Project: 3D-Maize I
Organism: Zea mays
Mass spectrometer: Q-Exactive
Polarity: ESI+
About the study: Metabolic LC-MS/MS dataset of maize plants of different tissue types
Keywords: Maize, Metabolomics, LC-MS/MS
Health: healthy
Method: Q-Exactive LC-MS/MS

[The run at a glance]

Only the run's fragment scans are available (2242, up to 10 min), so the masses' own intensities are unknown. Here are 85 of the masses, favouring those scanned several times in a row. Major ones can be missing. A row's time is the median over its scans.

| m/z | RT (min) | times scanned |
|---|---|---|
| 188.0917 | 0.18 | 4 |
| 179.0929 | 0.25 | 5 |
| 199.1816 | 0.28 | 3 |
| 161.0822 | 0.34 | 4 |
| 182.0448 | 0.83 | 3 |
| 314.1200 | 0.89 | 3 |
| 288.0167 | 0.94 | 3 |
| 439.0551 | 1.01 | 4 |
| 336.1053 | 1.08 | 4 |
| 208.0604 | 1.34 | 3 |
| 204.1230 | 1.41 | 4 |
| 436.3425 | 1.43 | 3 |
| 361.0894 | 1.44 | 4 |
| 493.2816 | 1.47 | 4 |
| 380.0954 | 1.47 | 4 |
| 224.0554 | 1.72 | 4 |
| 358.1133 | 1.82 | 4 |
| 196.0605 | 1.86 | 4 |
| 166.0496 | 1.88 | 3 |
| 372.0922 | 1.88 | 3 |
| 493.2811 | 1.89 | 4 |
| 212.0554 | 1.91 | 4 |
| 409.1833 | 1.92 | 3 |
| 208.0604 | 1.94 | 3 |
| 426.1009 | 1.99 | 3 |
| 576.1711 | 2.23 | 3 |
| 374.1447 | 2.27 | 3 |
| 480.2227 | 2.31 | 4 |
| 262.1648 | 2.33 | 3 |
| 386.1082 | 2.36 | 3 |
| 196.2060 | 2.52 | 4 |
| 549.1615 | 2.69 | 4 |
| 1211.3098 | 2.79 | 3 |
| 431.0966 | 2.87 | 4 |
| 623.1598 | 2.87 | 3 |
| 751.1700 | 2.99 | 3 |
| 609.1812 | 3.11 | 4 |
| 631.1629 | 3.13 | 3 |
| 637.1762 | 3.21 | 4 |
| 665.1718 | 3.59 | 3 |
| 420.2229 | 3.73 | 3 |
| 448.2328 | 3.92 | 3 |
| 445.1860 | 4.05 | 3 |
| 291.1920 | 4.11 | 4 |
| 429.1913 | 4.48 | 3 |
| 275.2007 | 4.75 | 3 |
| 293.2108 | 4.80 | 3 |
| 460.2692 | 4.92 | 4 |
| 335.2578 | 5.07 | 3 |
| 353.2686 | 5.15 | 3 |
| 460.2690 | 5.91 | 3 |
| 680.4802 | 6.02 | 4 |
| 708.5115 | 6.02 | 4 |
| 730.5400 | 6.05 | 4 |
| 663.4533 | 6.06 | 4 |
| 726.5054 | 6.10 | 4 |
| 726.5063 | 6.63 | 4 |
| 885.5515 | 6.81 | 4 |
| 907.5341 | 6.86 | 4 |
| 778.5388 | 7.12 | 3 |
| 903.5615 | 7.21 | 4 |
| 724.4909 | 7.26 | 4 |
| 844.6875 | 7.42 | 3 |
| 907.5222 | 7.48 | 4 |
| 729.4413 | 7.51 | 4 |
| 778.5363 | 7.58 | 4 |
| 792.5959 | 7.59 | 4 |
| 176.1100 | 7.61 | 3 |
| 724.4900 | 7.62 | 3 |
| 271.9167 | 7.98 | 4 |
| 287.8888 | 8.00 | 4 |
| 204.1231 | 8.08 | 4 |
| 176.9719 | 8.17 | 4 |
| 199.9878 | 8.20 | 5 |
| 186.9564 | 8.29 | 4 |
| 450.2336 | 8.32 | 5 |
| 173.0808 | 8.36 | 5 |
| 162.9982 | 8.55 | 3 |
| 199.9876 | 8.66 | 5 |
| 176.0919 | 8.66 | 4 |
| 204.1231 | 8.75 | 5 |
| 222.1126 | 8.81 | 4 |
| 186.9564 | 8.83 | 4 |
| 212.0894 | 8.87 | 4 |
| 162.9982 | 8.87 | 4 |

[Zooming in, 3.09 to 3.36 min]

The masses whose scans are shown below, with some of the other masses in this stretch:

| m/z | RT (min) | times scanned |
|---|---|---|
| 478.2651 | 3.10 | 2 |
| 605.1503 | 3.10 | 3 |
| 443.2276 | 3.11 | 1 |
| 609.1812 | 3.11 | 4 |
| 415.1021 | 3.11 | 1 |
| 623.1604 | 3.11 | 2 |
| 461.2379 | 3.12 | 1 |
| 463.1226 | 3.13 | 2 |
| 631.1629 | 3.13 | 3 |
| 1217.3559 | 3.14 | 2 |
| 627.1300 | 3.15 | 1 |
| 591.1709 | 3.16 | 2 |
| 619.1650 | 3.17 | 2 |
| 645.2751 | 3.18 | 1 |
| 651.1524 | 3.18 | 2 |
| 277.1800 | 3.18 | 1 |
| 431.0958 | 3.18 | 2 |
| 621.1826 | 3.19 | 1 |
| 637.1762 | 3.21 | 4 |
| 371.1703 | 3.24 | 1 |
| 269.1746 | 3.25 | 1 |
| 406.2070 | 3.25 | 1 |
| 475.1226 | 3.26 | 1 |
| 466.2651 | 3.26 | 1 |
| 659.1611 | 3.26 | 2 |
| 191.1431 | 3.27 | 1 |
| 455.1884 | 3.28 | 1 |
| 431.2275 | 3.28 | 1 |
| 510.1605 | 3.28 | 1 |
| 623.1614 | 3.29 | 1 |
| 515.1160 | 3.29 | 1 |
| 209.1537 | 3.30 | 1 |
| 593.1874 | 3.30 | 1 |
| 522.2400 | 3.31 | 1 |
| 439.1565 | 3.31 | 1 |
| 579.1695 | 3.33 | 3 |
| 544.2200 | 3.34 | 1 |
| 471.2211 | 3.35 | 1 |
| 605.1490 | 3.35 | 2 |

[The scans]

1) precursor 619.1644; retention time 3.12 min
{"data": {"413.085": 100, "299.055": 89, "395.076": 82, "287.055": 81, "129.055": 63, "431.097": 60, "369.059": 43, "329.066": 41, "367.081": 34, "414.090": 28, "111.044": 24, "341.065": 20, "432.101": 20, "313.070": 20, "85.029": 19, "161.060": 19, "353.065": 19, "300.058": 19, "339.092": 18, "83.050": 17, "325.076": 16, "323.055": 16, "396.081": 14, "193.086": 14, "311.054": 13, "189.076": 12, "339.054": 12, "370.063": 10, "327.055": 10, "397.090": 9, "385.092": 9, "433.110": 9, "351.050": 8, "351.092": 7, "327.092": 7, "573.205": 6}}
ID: Likely formula C29H30O15 ([M+H]+, ion C29H31O15+). Estimated probability 0.96. Likely class: Flavonoids.
Peaks: 83.050 = C5H7O+; 85.029 = C4H5O2+; 111.044 = C6H7O2+; 129.055 = C6H9O3+; 161.060 = C10H9O2+; 189.076 = C8H13O5+; 193.086 = C11H13O3+; 287.055 = C15H11O6+; 299.055 = C16H11O6+; 313.070 = C17H13O6+; 323.055 = C18H11O6+; 325.076 = C11H17O11+; 327.092 = C11H19O11+; 329.066 = C17H13O7+; 339.092 = C12H19O11+; 341.065 = C18H13O7+; 351.050 = C19H11O7+; 351.092 = C13H19O11+; 353.065 = C19H13O7+; 367.081 = C20H15O7+; 385.092 = C20H17O8+; 395.076 = C21H15O8+; 431.097 = C21H19O10+ (C8H12O5 lost)
Chance of each structure for C29H30O15 [M+H]+: 12% CC(=O)OC1C(O)C(C)OC(OC2C(=O)C(O)C(C)OC2c2c(O)cc3oc(-c4ccc(O)c(O)c4)cc(=O)c3c2O)C1O (in silico); 3% CC(=O)OC1C(C)OC(OC2C(=O)C(O)C(C)OC2c2c(O)cc3oc(-c4ccc(O)c(O)c4)cc(=O)c3c2O)C(O)C1O (in silico); 85% something else

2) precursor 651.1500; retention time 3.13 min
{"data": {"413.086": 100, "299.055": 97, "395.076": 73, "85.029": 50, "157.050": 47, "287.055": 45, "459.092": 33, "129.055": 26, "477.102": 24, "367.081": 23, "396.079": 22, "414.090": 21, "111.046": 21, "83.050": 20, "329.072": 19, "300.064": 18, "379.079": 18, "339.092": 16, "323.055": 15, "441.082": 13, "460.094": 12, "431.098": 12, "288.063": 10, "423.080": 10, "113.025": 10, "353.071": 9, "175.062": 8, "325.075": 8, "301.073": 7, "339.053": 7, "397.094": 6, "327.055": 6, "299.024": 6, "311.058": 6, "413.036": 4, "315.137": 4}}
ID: Low-mass fragments fit 129.055 C6H9O3+, 85.029 C4H5O2+, 83.050 C5H7O+.

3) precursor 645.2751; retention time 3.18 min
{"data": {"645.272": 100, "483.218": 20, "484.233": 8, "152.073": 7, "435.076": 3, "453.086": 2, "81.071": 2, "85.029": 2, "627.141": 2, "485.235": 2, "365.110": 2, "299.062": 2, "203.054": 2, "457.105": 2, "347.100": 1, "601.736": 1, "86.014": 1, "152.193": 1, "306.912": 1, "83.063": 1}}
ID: Ion formula probably C28H46NaO15+. This scan alone may not settle the call.

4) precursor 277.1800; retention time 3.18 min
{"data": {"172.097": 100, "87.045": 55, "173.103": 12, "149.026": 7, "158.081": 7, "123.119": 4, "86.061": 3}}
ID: Ion formula C17H25O3+; adduct and structure open. Possibly formed in the source. Much of the strong signal is not assigned to this ion.

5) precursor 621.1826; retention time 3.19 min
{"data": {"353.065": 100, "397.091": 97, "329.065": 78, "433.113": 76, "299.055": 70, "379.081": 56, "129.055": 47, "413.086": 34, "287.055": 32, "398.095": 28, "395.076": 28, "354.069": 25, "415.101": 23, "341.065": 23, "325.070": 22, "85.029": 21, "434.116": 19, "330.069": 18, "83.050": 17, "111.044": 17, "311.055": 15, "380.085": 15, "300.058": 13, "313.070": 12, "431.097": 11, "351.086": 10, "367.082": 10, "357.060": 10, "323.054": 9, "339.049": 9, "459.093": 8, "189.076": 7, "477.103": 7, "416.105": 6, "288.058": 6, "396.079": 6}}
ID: Tentatively CC(=O)OC1C(OC2C(c3c(O)cc4oc(-c5ccc(O)cc5)cc(=O)c4c3O)OC(CO)C(O)C2O)OC(C)C(O)C1O or a related isomer (C29H32O15, [M+H]+). Estimated probability 0.51.
Peaks: 83.050 = C5H7O+; 85.029 = C4H5O2+; 111.044 = C6H7O2+; 129.055 = C6H9O3+; 189.076 = C8H13O5+; 287.055 = C15H11O6+; 299.055 = C16H11O6+; 311.055 = C17H11O6+; 313.070 = C17H13O6+; 323.054 = C18H11O6+; 325.070 = C18H13O6+; 329.065 = C17H13O7+; 339.049 = C18H11O7+; 341.065 = C18H13O7+; 351.086 = C20H15O6+; 353.065 = C19H13O7+; 357.060 = C18H13O8+; 367.082 = C20H15O7+; 379.081 = C21H15O7+; 395.076 = C21H15O8+; 397.091 = C21H17O8+; 413.086 = C21H17O9+; 431.097 = C21H19O10+ (C8H14O5 lost); 433.113 = C21H21O10+ (C8H12O5 lost); 459.093 = C22H19O11+ (C7H14O4 lost); 477.103 = C22H21O12+ (C7H12O3 lost)

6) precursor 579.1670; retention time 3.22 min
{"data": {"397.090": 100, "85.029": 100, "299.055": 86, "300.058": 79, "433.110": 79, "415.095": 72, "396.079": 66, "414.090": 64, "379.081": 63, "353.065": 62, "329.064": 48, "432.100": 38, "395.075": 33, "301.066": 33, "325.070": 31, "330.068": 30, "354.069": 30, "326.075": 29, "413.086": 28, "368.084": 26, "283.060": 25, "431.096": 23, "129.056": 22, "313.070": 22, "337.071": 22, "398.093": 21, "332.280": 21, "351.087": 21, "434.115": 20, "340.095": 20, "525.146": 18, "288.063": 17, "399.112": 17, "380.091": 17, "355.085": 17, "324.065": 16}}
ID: Likely formula C27H30O14 ([M+H]+, ion C27H31O14+).

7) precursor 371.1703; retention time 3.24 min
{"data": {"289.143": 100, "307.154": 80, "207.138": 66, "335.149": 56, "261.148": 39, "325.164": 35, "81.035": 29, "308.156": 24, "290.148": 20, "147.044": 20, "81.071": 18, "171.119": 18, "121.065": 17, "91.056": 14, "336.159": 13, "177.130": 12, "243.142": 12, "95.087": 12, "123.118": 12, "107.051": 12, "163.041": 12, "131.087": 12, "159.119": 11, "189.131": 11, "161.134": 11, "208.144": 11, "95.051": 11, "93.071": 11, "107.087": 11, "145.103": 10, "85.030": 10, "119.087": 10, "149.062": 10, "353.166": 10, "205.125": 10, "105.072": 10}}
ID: Likely formula C18H26O8 ([M+H]+, ion C18H27O8+). Estimated probability 0.89.
Peaks: 121.065 = C8H9O+; 147.044 = C9H7O2+; 207.138 = C13H19O2+ (C5H8O6 lost); 261.148 = C16H21O3+ (C2H6O5 lost); 289.143 = C17H21O4+; 307.154 = C17H23O5+ (CH2O2 + H2O lost); 325.164 = C17H25O6+ (CH2O2 lost); 335.149 = C18H23O6+ (2 H2O lost)
Chance of each structure for C18H26O8 [M+H]+: 10% C=CCCCCCCCCC1CC2(OC(=O)C(O)C2(O)C(=O)O)C(=O)O1; 90% something else

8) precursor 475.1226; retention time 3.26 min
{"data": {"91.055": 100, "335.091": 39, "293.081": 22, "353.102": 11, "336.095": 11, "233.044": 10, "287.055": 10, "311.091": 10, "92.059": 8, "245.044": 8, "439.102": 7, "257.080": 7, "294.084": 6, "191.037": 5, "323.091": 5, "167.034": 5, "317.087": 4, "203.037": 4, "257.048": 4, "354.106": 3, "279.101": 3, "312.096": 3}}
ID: Ion formula probably C23H23O11+. Estimated probability 0.83.
Peaks: 91.055 = C7H7+; 167.034 = C8H7O4+; 233.044 = C12H9O5+; 245.044 = C13H9O5+; 257.080 = C15H13O4+; 287.055 = C15H11O6+ (C8H12O5 lost); 293.081 = C18H13O4+ (C5H10O7 lost); 311.091 = C18H15O5+ (C5H8O6 lost); 317.087 = C13H17O9+ (C10H6O2 lost); 323.091 = C19H15O5+ (C4H8O6 lost); 335.091 = C20H15O5+ (C3H8O6 lost); 353.102 = C20H17O6+ (C3H6O5 lost); 439.102 = C23H19O9+ (2 H2O lost)

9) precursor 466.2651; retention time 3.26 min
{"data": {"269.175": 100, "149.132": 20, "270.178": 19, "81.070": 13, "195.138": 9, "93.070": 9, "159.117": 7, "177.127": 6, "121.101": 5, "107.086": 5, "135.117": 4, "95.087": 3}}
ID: Likely formula C21H36O10 ([M+NH4]+, ion C21H40NO10+). Estimated probability 0.97.
Peaks: 81.070 = C6H9+; 93.070 = C7H9+; 107.086 = C8H11+; 121.101 = C9H13+; 149.132 = C11H17+; 159.117 = C12H15+; 177.127 = C12H17O+; 195.138 = C12H19O2+; 269.175 = C15H25O4+ (C6H15NO6 lost)

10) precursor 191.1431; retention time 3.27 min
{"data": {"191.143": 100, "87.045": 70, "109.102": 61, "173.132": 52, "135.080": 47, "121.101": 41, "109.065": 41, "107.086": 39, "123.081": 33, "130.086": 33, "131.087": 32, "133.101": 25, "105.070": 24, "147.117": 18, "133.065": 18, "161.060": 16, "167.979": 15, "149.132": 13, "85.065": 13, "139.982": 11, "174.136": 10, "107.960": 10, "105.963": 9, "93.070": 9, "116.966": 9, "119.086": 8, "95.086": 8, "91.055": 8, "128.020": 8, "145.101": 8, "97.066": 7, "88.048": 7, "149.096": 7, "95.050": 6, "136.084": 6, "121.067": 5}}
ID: Ion formula C13H19O+; adduct and structure open. Estimated probability 1.00.
Peaks: 85.065 = C5H9O+ (C8H10 lost); 91.055 = C7H7+ (C6H12O lost); 93.070 = C7H9+ (C6H10O lost); 95.050 = C6H7O+ (C7H12 lost); 95.086 = C7H11+ (C6H8O lost); 105.070 = C8H9+ (C5H10O lost); 107.086 = C8H11+ (C5H8O lost); 109.065 = C7H9O+ (C6H10 lost); 109.102 = C8H13+ (C5H6O lost); 119.086 = C9H11+ (C4H8O lost); 121.101 = C9H13+ (C4H6O lost); 123.081 = C8H11O+ (C5H8 lost); 133.065 = C9H9O+ (C4H10 lost); 133.101 = C10H13+ (C3H6O lost); 135.080 = C9H11O+ (C4H8 lost); 145.101 = C11H13+ (C2H6O lost); 147.117 = C11H15+ (C2H4O lost); 149.096 = C10H13O+ (C3H6 lost); 149.132 = C11H17+ (C2H2O lost); 173.132 = C13H17+ (H2O lost); 191.143 = C13H19O+ (precursor)
Chance of each structure for C13H18O [M+H]+: 32% 4-(2,6,6-trimethylcyclohex-2-en-1-ylidene)but-3-en-2-one, CC(=O)C=C=C1C(C)=CCCC1(C)C; 7% 4-[(E)-but-2-enylidene]-3,5,5-trimethylcyclohex-2-en-1-one, CC=CC=C1C(C)=CC(=O)CC1(C)C; 61% something else

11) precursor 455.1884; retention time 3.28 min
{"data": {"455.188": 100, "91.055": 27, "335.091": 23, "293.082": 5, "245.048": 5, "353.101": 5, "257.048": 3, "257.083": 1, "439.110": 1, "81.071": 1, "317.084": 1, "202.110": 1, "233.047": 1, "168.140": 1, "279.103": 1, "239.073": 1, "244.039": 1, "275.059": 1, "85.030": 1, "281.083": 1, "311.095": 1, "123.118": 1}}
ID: Ion formula C20H32NaO10+; adduct and structure open. This ion alone may not settle the call.

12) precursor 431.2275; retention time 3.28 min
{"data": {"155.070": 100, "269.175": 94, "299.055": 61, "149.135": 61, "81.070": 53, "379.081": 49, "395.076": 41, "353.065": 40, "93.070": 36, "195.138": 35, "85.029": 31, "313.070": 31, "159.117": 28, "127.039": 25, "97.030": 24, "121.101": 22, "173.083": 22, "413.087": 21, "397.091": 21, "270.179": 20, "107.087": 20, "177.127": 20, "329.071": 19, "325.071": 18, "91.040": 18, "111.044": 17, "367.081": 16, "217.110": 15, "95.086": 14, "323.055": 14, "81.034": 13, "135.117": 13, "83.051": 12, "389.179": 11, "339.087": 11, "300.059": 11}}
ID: Losses from the precursor: C6H10O5 to 269.175. Low-mass fragments fit 159.117 C12H15+, 135.117 C10H15+, 127.039 C6H7O3+, 121.101 C9H13+, 111.044 C6H7O2+, 95.086 C7H11+, 93.070 C7H9+, 85.029 C4H5O2+, 81.070 C6H9+, 81.034 C5H5O+.

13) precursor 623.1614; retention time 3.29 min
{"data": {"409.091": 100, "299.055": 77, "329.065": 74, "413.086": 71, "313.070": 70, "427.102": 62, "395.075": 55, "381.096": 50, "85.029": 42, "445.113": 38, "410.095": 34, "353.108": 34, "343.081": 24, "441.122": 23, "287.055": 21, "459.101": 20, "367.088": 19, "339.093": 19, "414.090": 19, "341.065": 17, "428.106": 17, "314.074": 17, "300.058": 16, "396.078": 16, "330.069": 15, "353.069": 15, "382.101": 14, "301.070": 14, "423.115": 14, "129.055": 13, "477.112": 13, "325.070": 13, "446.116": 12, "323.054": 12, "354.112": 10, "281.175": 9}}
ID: Likely formula C28H30O16 ([M+H]+, ion C28H31O16+). Estimated probability 0.84. Likely class: Flavonoids.
Peaks: 85.029 = C4H5O2+; 129.055 = C6H9O3+; 281.175 = C16H25O4+; 287.055 = C15H11O6+; 299.055 = C16H11O6+; 301.070 = C16H13O6+; 313.070 = C17H13O6+; 325.070 = C18H13O6+; 329.065 = C17H13O7+; 339.093 = C12H19O11+; 341.065 = C18H13O7+; 343.081 = C18H15O7+; 353.108 = C13H21O11+; 367.088 = C13H19O12+; 381.096 = C21H17O7+; 395.075 = C21H15O8+; 409.091 = C22H17O8+; 413.086 = C21H17O9+; 423.115 = C16H23O13+; 427.102 = C22H19O9+ (C6H12O7 lost); 445.113 = C22H21O10+ (C6H10O6 lost); 459.101 = C15H23O16+ (C13H8 lost)

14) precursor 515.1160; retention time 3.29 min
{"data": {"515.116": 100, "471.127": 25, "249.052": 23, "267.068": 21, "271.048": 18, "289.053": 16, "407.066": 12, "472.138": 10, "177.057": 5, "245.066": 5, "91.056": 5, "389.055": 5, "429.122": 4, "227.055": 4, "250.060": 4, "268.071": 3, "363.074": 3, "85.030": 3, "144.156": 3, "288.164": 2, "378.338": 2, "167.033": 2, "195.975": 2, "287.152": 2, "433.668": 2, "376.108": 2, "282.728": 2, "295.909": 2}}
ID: Ion formula C23H24NaO12+; adduct and structure open. This ion alone may not settle the call.

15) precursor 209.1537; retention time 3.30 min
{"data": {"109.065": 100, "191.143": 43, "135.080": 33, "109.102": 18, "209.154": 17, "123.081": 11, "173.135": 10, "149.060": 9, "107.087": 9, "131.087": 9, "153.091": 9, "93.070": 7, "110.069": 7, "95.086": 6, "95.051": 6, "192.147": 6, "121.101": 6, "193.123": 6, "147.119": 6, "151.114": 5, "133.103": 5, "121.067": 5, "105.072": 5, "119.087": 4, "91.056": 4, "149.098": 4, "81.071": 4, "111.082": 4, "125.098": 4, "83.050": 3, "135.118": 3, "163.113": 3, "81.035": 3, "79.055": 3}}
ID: Likely formula C13H20O2 ([M+H]+, ion C13H21O2+). Estimated probability 0.84.
Peaks: 93.070 = C7H9+ (C6H12O2 lost); 95.086 = C7H11+ (C6H10O2 lost); 109.065 = C7H9O+ (C6H12O lost); 109.102 = C8H13+ (C5H8O2 lost); 121.101 = C9H13+ (C4H8O2 lost); 123.081 = C8H11O+ (C5H10O lost); 135.080 = C9H11O+ (C4H10O lost); 153.091 = C9H13O2+ (C4H8 lost); 191.143 = C13H19O+ (H2O lost); 193.123 = C12H17O2+ (CH4 lost); 209.154 = C13H21O2+ (precursor)

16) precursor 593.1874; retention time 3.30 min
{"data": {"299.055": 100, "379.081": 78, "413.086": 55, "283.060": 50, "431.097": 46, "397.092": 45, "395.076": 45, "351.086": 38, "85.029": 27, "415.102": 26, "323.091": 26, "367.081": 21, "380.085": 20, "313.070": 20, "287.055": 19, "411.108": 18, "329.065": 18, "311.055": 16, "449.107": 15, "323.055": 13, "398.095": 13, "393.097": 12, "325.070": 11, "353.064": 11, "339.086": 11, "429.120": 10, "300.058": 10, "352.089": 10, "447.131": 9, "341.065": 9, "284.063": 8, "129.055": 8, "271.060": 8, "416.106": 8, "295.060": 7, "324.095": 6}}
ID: Likely formula C28H32O14 ([M+H]+, ion C28H33O14+). Estimated probability 0.97.
Peaks: 85.029 = C4H5O2+; 129.055 = C6H9O3+; 271.060 = C15H11O5+; 283.060 = C16H11O5+; 287.055 = C15H11O6+; 295.060 = C17H11O5+; 299.055 = C16H11O6+; 311.055 = C17H11O6+; 313.070 = C17H13O6+; 323.055 = C18H11O6+; 323.091 = C19H15O5+; 329.065 = C17H13O7+; 339.086 = C19H15O6+; 341.065 = C18H13O7+; 351.086 = C20H15O6+; 367.081 = C20H15O7+; 397.092 = C21H17O8+ (C7H16O6 lost); 411.108 = C22H19O8+ (C6H14O6 lost); 413.086 = C21H17O9+ (C7H16O5 lost); 415.102 = C21H19O9+ (C7H14O5 lost); 429.120 = C22H21O9+ (C6H12O5 lost); 431.097 = C21H19O10+ (C7H14O4 lost); 447.131 = C22H23O10+ (C6H10O4 lost); 449.107 = C21H21O11+ (C7H12O3 lost)

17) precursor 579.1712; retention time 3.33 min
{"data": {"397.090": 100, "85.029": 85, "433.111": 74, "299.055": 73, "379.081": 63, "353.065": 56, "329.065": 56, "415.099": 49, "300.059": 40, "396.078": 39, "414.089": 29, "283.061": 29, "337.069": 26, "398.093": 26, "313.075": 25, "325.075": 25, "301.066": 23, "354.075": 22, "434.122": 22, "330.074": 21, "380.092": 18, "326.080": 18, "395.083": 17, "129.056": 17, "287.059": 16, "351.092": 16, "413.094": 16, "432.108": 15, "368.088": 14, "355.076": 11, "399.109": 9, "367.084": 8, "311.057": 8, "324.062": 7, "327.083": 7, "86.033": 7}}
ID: Likely formula C27H30O14 ([M+H]+, ion C27H31O14+). Estimated probability 0.99. Likely class: Flavonoids.
Peaks: 85.029 = C4H5O2+; 283.061 = C16H11O5+; 299.055 = C16H11O6+; 326.080 = C18H14O6+•; 329.065 = C17H13O7+; 330.074 = C17H14O7+•; 351.092 = C13H19O11+; 353.065 = C19H13O7+; 354.075 = C19H14O7+•; 367.084 = C20H15O7+; 368.088 = C20H16O7+•; 395.083 = C14H19O13+ (C13H12O lost); 399.109 = C21H19O8+ (C6H12O6 lost); 413.094 = C14H21O14+ (C13H10 lost); 432.108 = C21H20O10+•; 434.122 = C21H22O10+•

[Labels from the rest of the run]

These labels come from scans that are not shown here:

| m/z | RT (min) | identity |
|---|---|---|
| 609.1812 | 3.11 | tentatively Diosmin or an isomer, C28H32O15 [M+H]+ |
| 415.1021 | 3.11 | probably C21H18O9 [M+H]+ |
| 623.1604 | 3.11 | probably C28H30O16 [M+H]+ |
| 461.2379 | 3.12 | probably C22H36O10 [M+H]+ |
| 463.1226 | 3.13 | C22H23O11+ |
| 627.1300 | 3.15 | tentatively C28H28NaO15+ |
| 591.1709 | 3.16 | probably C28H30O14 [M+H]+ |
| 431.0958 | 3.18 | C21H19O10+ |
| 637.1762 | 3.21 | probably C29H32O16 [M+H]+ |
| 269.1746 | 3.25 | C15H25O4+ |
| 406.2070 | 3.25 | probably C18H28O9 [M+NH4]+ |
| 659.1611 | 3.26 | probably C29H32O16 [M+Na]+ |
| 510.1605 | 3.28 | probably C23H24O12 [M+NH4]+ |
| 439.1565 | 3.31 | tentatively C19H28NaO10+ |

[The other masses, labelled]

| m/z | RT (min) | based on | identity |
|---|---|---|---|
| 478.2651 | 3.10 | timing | probably [M+NH4]+ of the molecule that gives 461.2379 (C22H36O10) |
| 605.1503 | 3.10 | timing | probably [M+H-H2O]+ of the molecule that gives 623.1604 (C28H30O16) |
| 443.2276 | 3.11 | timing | probably [M+H-H2O]+ of the molecule that gives 461.2379 (C22H36O10) |
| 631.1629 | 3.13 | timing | probably [M+Na]+ of the molecule that gives 609.1812 (tentatively Diosmin or an isomer) |
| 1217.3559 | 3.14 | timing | probably [2M+H]+ of the molecule that gives 609.1812 (tentatively Diosmin or an isomer) |
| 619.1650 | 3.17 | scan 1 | probably C29H30O15 [M+H]+ |
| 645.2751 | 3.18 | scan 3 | tentatively C28H46NaO15+ |
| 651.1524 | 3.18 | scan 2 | unassigned |
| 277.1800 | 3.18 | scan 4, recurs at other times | probably C17H25O3+ (the spectrum may be mixed) (perhaps background, or a peak's tail) |
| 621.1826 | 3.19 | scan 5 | tentatively CC(=O)OC1C(OC2C(c3c(O)cc4oc(-c5ccc(O)cc5)cc(=O)c4c3O)OC(CO)C(O)C2O)OC(C)C(O)C1O or an isomer, C29H32O15 [M+H]+ |
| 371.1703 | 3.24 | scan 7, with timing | probably [M+H-H2O]+ of the molecule that gives 406.2070 (C18H28O9) |
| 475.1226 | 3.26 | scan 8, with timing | probably [M+H-H2O]+ of the molecule that gives 510.1605 (C23H24O12) |
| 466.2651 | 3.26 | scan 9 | probably C21H36O10 [M+NH4]+ |
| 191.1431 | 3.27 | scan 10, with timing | probably [M+H-H2O]+ of the molecule that gives 209.1537 (C13H20O2) |
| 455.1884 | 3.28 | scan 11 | probably C20H32NaO10+ |
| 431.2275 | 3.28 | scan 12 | unassigned |
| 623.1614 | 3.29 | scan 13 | probably C28H30O16 [M+H]+ |
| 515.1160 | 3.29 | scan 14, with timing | probably [M+Na]+ of the molecule that gives 510.1605 (C23H24O12) |
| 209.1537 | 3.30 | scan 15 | probably C13H20O2 [M+H]+ |
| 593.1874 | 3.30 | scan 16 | probably C28H32O14 [M+H]+ |
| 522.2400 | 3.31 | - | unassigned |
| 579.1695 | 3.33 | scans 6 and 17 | probably C27H30O14 [M+H]+ |
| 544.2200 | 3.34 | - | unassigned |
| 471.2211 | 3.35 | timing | probably [M+Na]+ of the molecule that gives 466.2651 (C21H36O10) |
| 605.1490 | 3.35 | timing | probably [M+H-H2O]+ of the molecule that gives 623.1614 (C28H30O16) |

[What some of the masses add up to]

- At 3.11 min, 3 masses probably come from one molecule, tentatively Diosmin or an isomer (C28H32O15): 609.1812 [M+H]+, 631.1629 [M+Na]+ and 1217.3559 [2M+H]+.
- At 3.11 min, 2 masses probably come from one molecule, C28H30O16: 623.1604 [M+H]+ and 605.1503 [M+H-H2O]+.
- At 3.12 min, 3 masses probably come from one molecule, C22H36O10: 461.2379 [M+H]+, 478.2651 [M+NH4]+ and 443.2276 [M+H-H2O]+.
- At 3.25 min, 2 masses probably come from one molecule, C18H28O9: 406.2070 [M+NH4]+ and 371.1703 [M+H-H2O]+.
- At 3.26 min, 2 masses probably come from one molecule, C21H36O10: 466.2651 [M+NH4]+ and 471.2211 [M+Na]+.
- At 3.28 min, 3 masses probably come from one molecule, C23H24O12: 510.1605 [M+NH4]+, 515.1160 [M+Na]+ and 475.1226 [M+H-H2O]+.
- At 3.29 min, 2 masses probably come from one molecule, C28H30O16: 623.1614 [M+H]+ and 605.1490 [M+H-H2O]+.
- At 3.30 min, 2 masses probably come from one molecule, C13H20O2: 209.1537 [M+H]+ and 191.1431 [M+H-H2O]+.